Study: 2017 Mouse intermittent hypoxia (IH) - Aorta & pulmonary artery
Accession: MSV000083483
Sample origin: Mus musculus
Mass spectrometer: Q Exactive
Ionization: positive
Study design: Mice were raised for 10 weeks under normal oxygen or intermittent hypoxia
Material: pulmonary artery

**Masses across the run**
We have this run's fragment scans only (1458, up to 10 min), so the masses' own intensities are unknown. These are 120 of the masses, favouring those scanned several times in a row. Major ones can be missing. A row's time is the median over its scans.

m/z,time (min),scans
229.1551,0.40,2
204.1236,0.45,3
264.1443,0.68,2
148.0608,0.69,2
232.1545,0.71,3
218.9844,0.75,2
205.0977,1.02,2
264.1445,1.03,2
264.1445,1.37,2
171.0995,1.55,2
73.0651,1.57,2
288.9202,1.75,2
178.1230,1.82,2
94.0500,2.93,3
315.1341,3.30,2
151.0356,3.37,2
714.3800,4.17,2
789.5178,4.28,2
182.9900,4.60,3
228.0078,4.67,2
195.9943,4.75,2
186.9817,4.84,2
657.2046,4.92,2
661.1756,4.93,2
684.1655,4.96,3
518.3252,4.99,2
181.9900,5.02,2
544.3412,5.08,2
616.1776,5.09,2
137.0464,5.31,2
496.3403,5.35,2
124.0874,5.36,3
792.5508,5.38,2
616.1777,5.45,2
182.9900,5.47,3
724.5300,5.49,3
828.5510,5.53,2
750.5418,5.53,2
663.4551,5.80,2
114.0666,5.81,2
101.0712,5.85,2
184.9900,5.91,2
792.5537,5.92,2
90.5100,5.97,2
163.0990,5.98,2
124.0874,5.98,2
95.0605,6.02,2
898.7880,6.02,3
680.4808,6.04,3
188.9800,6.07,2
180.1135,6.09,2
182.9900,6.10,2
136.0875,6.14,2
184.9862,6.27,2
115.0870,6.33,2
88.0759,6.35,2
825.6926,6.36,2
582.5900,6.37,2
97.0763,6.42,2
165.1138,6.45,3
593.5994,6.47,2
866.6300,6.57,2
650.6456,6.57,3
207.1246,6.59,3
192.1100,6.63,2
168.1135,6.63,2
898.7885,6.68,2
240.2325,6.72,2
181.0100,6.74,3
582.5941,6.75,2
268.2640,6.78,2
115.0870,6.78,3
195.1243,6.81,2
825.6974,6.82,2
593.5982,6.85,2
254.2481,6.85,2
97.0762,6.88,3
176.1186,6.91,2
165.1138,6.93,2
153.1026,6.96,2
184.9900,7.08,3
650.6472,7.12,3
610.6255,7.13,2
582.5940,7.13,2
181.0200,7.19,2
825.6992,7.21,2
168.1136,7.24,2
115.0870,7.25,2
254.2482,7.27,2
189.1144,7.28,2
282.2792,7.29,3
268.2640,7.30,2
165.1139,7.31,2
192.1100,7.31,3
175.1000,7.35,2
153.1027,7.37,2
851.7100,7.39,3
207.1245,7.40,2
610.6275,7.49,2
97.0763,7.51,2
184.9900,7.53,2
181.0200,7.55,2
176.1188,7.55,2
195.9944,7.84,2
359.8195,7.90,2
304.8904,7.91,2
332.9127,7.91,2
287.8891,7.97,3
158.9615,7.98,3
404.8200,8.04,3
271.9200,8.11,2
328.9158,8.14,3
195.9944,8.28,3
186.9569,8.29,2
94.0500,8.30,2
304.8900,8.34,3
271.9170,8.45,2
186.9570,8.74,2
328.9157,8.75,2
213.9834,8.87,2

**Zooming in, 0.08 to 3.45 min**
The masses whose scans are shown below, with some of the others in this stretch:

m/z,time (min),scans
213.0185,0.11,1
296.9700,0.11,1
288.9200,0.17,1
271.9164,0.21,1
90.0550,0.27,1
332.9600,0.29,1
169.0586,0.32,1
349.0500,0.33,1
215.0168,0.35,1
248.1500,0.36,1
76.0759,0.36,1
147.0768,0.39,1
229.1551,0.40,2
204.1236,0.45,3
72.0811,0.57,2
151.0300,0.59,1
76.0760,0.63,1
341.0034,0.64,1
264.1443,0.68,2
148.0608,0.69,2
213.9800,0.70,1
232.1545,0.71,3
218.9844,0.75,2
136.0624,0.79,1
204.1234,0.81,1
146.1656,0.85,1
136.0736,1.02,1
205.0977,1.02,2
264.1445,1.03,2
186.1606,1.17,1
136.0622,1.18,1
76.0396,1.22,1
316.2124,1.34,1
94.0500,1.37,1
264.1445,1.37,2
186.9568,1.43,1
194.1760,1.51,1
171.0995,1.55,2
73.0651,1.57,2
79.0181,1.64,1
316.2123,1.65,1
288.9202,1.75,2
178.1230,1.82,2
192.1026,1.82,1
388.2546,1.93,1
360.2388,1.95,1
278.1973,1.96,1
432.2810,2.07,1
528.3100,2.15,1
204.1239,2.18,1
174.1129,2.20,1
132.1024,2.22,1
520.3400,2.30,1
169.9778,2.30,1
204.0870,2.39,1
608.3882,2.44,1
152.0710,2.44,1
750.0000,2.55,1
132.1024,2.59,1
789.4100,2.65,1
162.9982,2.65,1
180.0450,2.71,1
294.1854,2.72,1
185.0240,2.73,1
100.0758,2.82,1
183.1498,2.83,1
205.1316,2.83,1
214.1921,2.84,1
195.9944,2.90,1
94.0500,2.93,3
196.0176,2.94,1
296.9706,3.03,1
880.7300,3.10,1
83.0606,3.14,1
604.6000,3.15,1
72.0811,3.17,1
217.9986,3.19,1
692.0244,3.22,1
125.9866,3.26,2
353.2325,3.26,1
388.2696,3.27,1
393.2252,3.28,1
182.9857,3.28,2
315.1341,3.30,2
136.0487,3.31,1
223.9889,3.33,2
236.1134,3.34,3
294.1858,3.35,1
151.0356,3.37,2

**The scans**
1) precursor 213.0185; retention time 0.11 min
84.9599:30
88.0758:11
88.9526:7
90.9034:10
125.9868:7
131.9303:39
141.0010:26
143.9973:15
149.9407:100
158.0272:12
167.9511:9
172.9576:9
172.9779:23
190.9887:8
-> Reads as inorganic or metal-containing ion. (p = 0.80)

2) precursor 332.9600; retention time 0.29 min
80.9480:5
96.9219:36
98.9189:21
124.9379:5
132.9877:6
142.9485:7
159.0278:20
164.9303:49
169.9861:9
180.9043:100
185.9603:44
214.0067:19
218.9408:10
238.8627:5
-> Reads as inorganic or metal-containing ion. (p = 0.65)

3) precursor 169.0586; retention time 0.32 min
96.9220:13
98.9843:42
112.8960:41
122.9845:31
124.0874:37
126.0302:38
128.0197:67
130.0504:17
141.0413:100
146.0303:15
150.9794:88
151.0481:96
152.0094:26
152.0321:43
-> The ion is C5H10N2NaO3+. This scan alone may not settle the call.

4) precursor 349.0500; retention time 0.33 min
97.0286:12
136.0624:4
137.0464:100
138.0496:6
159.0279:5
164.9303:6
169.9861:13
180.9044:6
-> Low-mass fragments fit 137.0464 C5H5N4O+, 97.0286 C5H5O2+. Formula candidates: C13H15ClN4NaO2S+, score 0.11.

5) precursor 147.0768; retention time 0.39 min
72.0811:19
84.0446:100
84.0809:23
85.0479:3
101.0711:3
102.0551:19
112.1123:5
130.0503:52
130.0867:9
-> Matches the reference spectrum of Glutamine. Formula C5H10N2O3, ion [M+H]+, structure N=C(O)CCC(N)C(=O)O. Belongs to Organic acids and derivatives > Carboxylic acids and derivatives.
Peak formulas, by exact mass: 84.0446 = C4H6NO+ (loss of CH5NO2); 101.0711 = C4H9N2O+ (loss of CH2O2); 102.0551 = C4H8NO2+ (loss of CH3NO); 130.0503 = C5H8NO3+ (loss of NH3)

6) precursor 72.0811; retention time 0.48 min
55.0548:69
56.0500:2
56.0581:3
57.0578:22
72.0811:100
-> Tentative composition C4H10N+. Possibly formed in the source. (p = 0.87).
Peak formulas, by exact mass: 55.0548 = C4H7+ (loss of NH3); 72.0811 = precursor

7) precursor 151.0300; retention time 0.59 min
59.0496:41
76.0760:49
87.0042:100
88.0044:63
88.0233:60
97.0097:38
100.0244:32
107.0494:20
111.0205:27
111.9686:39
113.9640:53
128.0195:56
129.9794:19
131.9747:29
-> No confident match or formula.

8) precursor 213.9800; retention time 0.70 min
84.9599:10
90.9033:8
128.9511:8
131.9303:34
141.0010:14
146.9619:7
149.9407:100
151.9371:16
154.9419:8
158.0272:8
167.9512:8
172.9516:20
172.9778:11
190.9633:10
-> Reads as inorganic or metal-containing ion. (p = 0.80)

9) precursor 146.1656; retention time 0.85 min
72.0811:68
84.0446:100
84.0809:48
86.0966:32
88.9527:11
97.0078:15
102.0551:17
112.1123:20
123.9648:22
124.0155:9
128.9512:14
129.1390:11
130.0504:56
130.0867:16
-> The ion is C7H20N3+. Much of the strong signal is not assigned to this ion.

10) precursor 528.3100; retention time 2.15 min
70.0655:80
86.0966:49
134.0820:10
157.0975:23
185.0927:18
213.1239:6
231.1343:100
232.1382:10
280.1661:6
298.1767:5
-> Low-mass fragments fit 157.0975 C7H13N2O2+, 134.0820 C5H12NO3+, 86.0966 C5H12N+, 70.0655 C4H8N+. Formula candidates: C26H46N3O6S+, score 0.12.

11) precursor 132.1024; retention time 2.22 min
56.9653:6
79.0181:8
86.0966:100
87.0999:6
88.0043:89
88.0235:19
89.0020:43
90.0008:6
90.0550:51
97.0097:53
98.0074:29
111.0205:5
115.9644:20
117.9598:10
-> C6H14NO2+; most likely C6H13NO2 as [M+H]+. No structure assigned. Much of the strong signal is not assigned to this ion.

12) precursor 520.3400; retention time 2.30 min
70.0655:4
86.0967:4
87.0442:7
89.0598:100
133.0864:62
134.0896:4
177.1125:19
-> Tentative composition C26H51NO7P+. This spectrum alone may not be enough to confirm it. (p = 0.76).
Peak formulas, by exact mass: 70.0655 = C4H8N+; 86.0967 = C5H12N+; 87.0442 = C4H7O2+

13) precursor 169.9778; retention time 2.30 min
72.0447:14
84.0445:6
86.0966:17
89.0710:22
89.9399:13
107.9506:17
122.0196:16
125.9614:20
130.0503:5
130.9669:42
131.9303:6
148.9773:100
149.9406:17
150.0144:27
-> Reads as inorganic or metal-containing ion. (p = 0.80)

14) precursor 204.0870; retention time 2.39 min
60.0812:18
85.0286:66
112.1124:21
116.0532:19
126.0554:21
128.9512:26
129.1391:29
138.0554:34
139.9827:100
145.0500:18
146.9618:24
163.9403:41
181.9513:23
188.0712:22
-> Tentative composition C8H14NO5+. Much of the strong signal is not assigned to this ion.

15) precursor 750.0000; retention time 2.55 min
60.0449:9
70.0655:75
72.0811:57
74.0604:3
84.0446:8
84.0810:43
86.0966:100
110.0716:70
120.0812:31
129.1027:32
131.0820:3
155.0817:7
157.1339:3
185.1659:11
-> Low-mass fragments fit 155.0817 C7H11N2O2+, 129.1027 C6H13N2O+, 120.0812 C8H10N+, 110.0716 C5H8N3+, 86.0966 C5H12N+, 84.0810 C5H10N+, 84.0446 C4H6NO+, 72.0811 C4H10N+, 70.0655 C4H8N+, 60.0449 C2H6NO+.

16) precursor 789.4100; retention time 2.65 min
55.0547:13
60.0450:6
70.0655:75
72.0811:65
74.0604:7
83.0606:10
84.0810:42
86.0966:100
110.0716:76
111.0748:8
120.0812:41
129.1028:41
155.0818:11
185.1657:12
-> Low-mass fragments fit 155.0818 C7H11N2O2+, 129.1028 C6H13N2O+, 120.0812 C8H10N+, 110.0716 C5H8N3+, 86.0966 C5H12N+, 84.0810 C5H10N+, 83.0606 C4H7N2+, 74.0604 C3H8NO+, 72.0811 C4H10N+, 70.0655 C4H8N+, 60.0450 C2H6NO+, 55.0547 C4H7+.

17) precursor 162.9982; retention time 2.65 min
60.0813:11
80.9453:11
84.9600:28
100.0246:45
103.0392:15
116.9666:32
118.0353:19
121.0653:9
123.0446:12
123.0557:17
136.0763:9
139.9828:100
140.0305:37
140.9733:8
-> Unassigned.

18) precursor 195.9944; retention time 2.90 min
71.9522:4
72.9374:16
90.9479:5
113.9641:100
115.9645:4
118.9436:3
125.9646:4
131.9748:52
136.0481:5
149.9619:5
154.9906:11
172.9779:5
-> Reads as inorganic or metal-containing ion. (p = 0.80)

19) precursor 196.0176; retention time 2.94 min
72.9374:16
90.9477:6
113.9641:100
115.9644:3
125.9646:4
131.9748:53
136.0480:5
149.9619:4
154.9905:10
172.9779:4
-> Reads as inorganic or metal-containing ion. (p = 0.80)

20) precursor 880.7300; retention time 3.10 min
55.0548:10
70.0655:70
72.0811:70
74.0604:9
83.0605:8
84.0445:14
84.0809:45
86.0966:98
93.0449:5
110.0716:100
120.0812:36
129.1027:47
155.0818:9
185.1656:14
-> Low-mass fragments fit 155.0818 C7H11N2O2+, 129.1027 C6H13N2O+, 120.0812 C8H10N+, 110.0716 C5H8N3+, 86.0966 C5H12N+, 84.0809 C5H10N+, 84.0445 C4H6NO+, 83.0605 C4H7N2+, 74.0604 C3H8NO+, 72.0811 C4H10N+, 70.0655 C4H8N+, 55.0548 C4H7+.

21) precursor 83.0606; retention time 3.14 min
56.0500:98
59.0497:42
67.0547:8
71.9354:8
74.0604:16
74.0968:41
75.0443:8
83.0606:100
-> Tentatively Fomepizole, Cc1cn[nH]c1 (C4H6N2, [M+H]+).

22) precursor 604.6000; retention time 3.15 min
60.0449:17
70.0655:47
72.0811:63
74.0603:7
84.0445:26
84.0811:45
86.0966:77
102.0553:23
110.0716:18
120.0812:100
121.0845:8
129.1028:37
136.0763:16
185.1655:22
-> Low-mass fragments fit 136.0763 C8H10NO+, 129.1028 C6H13N2O+, 120.0812 C8H10N+, 110.0716 C5H8N3+, 102.0553 C4H8NO2+, 86.0966 C5H12N+, 84.0811 C5H10N+, 84.0445 C4H6NO+, 74.0603 C3H8NO+, 72.0811 C4H10N+, 70.0655 C4H8N+, 60.0449 C2H6NO+.

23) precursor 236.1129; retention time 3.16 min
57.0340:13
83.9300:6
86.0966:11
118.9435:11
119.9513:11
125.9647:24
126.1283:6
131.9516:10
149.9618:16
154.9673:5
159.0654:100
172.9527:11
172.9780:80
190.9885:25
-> Tentatively triacetin, CC(=O)OCC(COC(C)=O)OC(C)=O (C9H14O6, [M+NH4]+). Much of the strong signal is not assigned to this ion.

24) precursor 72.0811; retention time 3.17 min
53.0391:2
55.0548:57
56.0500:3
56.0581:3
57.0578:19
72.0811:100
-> Tentative composition C4H10N+. (p = 0.87).
Peak formulas, by exact mass: 55.0548 = C4H7+ (loss of NH3); 56.0500 = C3H6N+ (loss of CH4); 72.0811 = precursor

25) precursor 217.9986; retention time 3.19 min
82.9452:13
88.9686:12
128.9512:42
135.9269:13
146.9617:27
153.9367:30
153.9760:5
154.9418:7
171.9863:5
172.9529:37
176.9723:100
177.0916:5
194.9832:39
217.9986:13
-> Reads as inorganic or metal-containing ion. (p = 0.80)

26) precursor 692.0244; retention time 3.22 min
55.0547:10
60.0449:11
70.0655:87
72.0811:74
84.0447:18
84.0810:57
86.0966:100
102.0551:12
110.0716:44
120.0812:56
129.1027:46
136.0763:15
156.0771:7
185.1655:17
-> Low-mass fragments fit 156.0771 C6H10N3O2+, 136.0763 C8H10NO+, 129.1027 C6H13N2O+, 120.0812 C8H10N+, 110.0716 C5H8N3+, 102.0551 C4H8NO2+, 86.0966 C5H12N+, 84.0810 C5H10N+, 84.0447 C4H6NO+, 72.0811 C4H10N+, 70.0655 C4H8N+, 60.0449 C2H6NO+, 55.0547 C4H7+.

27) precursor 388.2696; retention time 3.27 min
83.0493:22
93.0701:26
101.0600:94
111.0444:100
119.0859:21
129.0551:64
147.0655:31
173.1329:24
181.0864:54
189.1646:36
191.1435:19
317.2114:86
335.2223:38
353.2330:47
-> Tentatively 6-keto-PGF1a, CCCCCC(O)C=CC1C(O)CC(O)C1CC(=O)CCCCC(=O)O (C20H34O6, [M+NH4]+). (p = 0.60). Class: Fatty Acyls.
Peak formulas, by exact mass: 83.0493 = C5H7O+; 93.0701 = C7H9+; 101.0600 = C5H9O2+; 111.0444 = C6H7O2+; 119.0859 = C9H11+; 129.0551 = C6H9O3+; 147.0655 = C6H11O4+; 173.1329 = C13H17+; 181.0864 = C10H13O3+; 189.1646 = C14H21+; 191.1435 = C13H19O+; 317.2114 = C20H29O3+; 335.2223 = C20H31O4+ (loss of 2 H2O + NH3); 353.2330 = C20H33O5+ (loss of H2O + NH3)
Possible structures for C20H34O6 [M+NH4]+ (probability): 6-keto-PGF1a, CCCCCC(O)C=CC1C(O)CC(O)C1CC(=O)CCCCC(=O)O 60%; CCCCCC(O)C=CC1C(O)CC2OC(C(O)CCCC(=O)O)CC21 5%; CCCCCC=CCC(O)C=CC(O)C1CC(O)C(CCCC(=O)O)O1 4%; other 31%

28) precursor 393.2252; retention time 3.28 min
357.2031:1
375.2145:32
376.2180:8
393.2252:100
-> Appears at about the same time as scan 27, and together they fit one molecule, C20H34O6, as [M+NH4]+ there and [M+Na]+ here. Tentatively 6-keto-PGF1a, CCCCCC(O)C=CC1C(O)CC(O)C1CC(=O)CCCCC(=O)O (C20H34O6, [M+Na]+). (p = 0.65). Class: Fatty Acyls.
Peak formulas, by exact mass: 375.2145 = C20H32NaO5+ (loss of H2O); 393.2252 = precursor
Possible structures for C20H34O6 [M+Na]+ (probability): 6-keto-PGF1a, CCCCCC(O)C=CC1C(O)CC(O)C1CC(=O)CCCCC(=O)O 65%; TXB2, CCCCCC(O)C=CC1OC(O)CC(O)C1CC=CCCCC(=O)O 12%; 19R-Hydroxy-PGE1, CC(O)CCCC(O)C=CC1C(O)CC(=O)C1CCCCCCC(=O)O 6%; other 17%

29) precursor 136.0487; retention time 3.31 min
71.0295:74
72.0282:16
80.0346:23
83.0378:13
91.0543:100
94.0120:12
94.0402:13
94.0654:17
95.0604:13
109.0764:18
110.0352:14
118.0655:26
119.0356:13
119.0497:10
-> Tentative composition C4H7N3NaO+. Another ion of the same compound would help confirm this.

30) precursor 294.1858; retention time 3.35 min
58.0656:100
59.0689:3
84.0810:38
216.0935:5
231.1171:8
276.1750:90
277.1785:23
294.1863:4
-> Tentatively E-10-Hydroxyamitriptyline, CN(C)CCC=C1c2ccccc2CC(O)c2ccccc21 (C20H23NO, [M+H]+). (p = 0.70). Class: Dibenzocycloheptenes.
Peak formulas, by exact mass: 58.0656 = C3H8N+; 84.0810 = C5H10N+; 231.1171 = C18H15+; 276.1750 = C20H22N+ (loss of H2O); 294.1863 = precursor
Possible structures for C20H23NO [M+H]+ (probability): E-10-Hydroxyamitriptyline, CN(C)CCC=C1c2ccccc2CC(O)c2ccccc21 70%; CN(C)CCCC1(O)c2ccccc2C=Cc2ccccc21 7%; other 23%

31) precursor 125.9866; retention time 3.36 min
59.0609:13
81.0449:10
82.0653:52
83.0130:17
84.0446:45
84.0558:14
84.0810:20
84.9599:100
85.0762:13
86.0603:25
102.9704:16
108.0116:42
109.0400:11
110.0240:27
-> Unknown.

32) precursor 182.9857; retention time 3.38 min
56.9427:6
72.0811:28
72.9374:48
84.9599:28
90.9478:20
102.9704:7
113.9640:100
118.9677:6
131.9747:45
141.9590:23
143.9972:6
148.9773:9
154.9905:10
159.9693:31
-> Reads as inorganic or metal-containing ion. (p = 0.80)

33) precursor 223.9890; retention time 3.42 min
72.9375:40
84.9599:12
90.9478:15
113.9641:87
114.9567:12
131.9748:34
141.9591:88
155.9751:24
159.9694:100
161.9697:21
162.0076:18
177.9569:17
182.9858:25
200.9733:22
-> Reads as inorganic or metal-containing ion. (p = 0.80)

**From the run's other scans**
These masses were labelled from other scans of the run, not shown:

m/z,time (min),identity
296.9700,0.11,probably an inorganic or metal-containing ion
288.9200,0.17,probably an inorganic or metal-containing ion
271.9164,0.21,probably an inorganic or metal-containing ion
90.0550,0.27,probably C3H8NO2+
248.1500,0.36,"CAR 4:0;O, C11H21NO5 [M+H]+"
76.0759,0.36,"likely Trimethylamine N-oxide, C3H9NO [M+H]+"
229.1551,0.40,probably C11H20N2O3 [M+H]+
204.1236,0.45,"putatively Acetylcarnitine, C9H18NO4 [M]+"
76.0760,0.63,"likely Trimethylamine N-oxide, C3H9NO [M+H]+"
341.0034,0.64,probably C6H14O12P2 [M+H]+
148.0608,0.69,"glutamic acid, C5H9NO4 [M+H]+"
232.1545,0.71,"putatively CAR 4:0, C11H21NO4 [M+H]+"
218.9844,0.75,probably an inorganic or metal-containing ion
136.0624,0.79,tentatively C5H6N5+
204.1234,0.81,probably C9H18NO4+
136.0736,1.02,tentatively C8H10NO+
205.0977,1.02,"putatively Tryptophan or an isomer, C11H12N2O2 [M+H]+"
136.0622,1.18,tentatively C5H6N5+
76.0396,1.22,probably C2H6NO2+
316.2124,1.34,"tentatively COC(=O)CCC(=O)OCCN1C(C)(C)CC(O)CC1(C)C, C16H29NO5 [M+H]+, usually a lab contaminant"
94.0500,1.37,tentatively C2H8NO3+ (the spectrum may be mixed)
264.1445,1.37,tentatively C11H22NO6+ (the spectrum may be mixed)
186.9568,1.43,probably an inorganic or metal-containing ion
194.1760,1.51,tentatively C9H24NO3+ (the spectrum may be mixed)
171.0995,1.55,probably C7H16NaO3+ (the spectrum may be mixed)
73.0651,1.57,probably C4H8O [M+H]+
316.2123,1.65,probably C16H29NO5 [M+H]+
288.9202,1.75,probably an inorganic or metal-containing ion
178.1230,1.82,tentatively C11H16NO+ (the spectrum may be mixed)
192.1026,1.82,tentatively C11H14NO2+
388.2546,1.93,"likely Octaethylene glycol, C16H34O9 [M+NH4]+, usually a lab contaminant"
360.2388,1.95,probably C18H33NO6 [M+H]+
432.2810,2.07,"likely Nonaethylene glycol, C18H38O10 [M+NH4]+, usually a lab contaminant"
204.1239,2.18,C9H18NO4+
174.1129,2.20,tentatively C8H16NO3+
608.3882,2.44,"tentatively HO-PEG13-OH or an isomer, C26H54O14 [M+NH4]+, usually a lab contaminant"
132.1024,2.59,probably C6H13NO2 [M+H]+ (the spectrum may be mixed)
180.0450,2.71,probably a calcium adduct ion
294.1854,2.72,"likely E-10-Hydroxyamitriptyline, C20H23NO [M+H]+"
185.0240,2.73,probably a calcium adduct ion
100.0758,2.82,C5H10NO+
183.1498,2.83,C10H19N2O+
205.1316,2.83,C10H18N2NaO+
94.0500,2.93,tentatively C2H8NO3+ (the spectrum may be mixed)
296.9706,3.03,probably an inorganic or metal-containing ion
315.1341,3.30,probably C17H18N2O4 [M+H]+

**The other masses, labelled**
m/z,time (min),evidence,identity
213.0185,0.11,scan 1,probably an inorganic or metal-containing ion
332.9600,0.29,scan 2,probably an inorganic or metal-containing ion
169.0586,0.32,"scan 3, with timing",probably [M+Na]+ of the molecule that gives 147.0768 (putatively Glutamine)
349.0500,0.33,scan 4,unassigned
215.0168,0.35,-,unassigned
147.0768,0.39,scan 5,"putatively Glutamine, C5H10N2O3 [M+H]+"
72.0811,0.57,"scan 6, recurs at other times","tentatively C4H10N+ (perhaps background, or a peak's tail)"
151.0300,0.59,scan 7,unassigned
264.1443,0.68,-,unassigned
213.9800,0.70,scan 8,probably an inorganic or metal-containing ion
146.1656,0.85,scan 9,probably C7H20N3+ (the spectrum may be mixed)
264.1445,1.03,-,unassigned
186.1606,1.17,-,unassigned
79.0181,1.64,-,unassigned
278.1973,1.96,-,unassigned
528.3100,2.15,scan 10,unassigned
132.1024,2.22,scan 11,probably C6H13NO2 [M+H]+ (the spectrum may be mixed)
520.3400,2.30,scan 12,tentatively C26H51NO7P+
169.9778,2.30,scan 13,probably an inorganic or metal-containing ion
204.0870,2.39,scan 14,tentatively C8H14NO5+ (the spectrum may be mixed)
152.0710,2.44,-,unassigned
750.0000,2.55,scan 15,unassigned
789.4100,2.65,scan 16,unassigned
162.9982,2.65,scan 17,unassigned
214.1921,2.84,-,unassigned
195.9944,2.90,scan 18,probably an inorganic or metal-containing ion
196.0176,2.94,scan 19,probably an inorganic or metal-containing ion
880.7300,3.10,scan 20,unassigned
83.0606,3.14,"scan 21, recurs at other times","tentatively Fomepizole, C4H6N2 [M+H]+ (perhaps background, or a peak's tail)"
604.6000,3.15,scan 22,unassigned
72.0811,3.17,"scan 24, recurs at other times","tentatively C4H10N+ (perhaps background, or a peak's tail)"
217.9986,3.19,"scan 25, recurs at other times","probably an inorganic or metal-containing ion (perhaps background, or a peak's tail)"
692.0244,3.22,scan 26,unassigned
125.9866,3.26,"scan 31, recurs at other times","unassigned (perhaps background, or a peak's tail)"
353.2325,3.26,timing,probably [M+H-H2O]+ of the molecule that gives 388.2696 (tentatively 6-keto-PGF1a)
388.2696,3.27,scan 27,"tentatively 6-keto-PGF1a, C20H34O6 [M+NH4]+"
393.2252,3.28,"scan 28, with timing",probably [M+Na]+ of the molecule that gives 388.2696 (tentatively 6-keto-PGF1a)
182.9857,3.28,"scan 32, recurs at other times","probably an inorganic or metal-containing ion (perhaps background, or a peak's tail)"
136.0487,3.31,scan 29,tentatively C4H7N3NaO+
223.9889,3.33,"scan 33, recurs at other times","probably an inorganic or metal-containing ion (perhaps background, or a peak's tail)"
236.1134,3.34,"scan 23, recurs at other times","tentatively triacetin, C9H14O6 [M+NH4]+ (the spectrum may be mixed) (perhaps background, or a peak's tail)"
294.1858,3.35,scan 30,"tentatively E-10-Hydroxyamitriptyline, C20H23NO [M+H]+"
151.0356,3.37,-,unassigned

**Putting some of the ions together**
- At 0.39 min, 2 masses probably come from one molecule, putatively Glutamine (C5H10N2O3): 147.0768 [M+H]+ and 169.0586 [M+Na]+.
- At 3.27 min, 3 masses probably come from one molecule, tentatively 6-keto-PGF1a (C20H34O6): 388.2696 [M+NH4]+, 393.2252 [M+Na]+ and 353.2325 [M+H-H2O]+.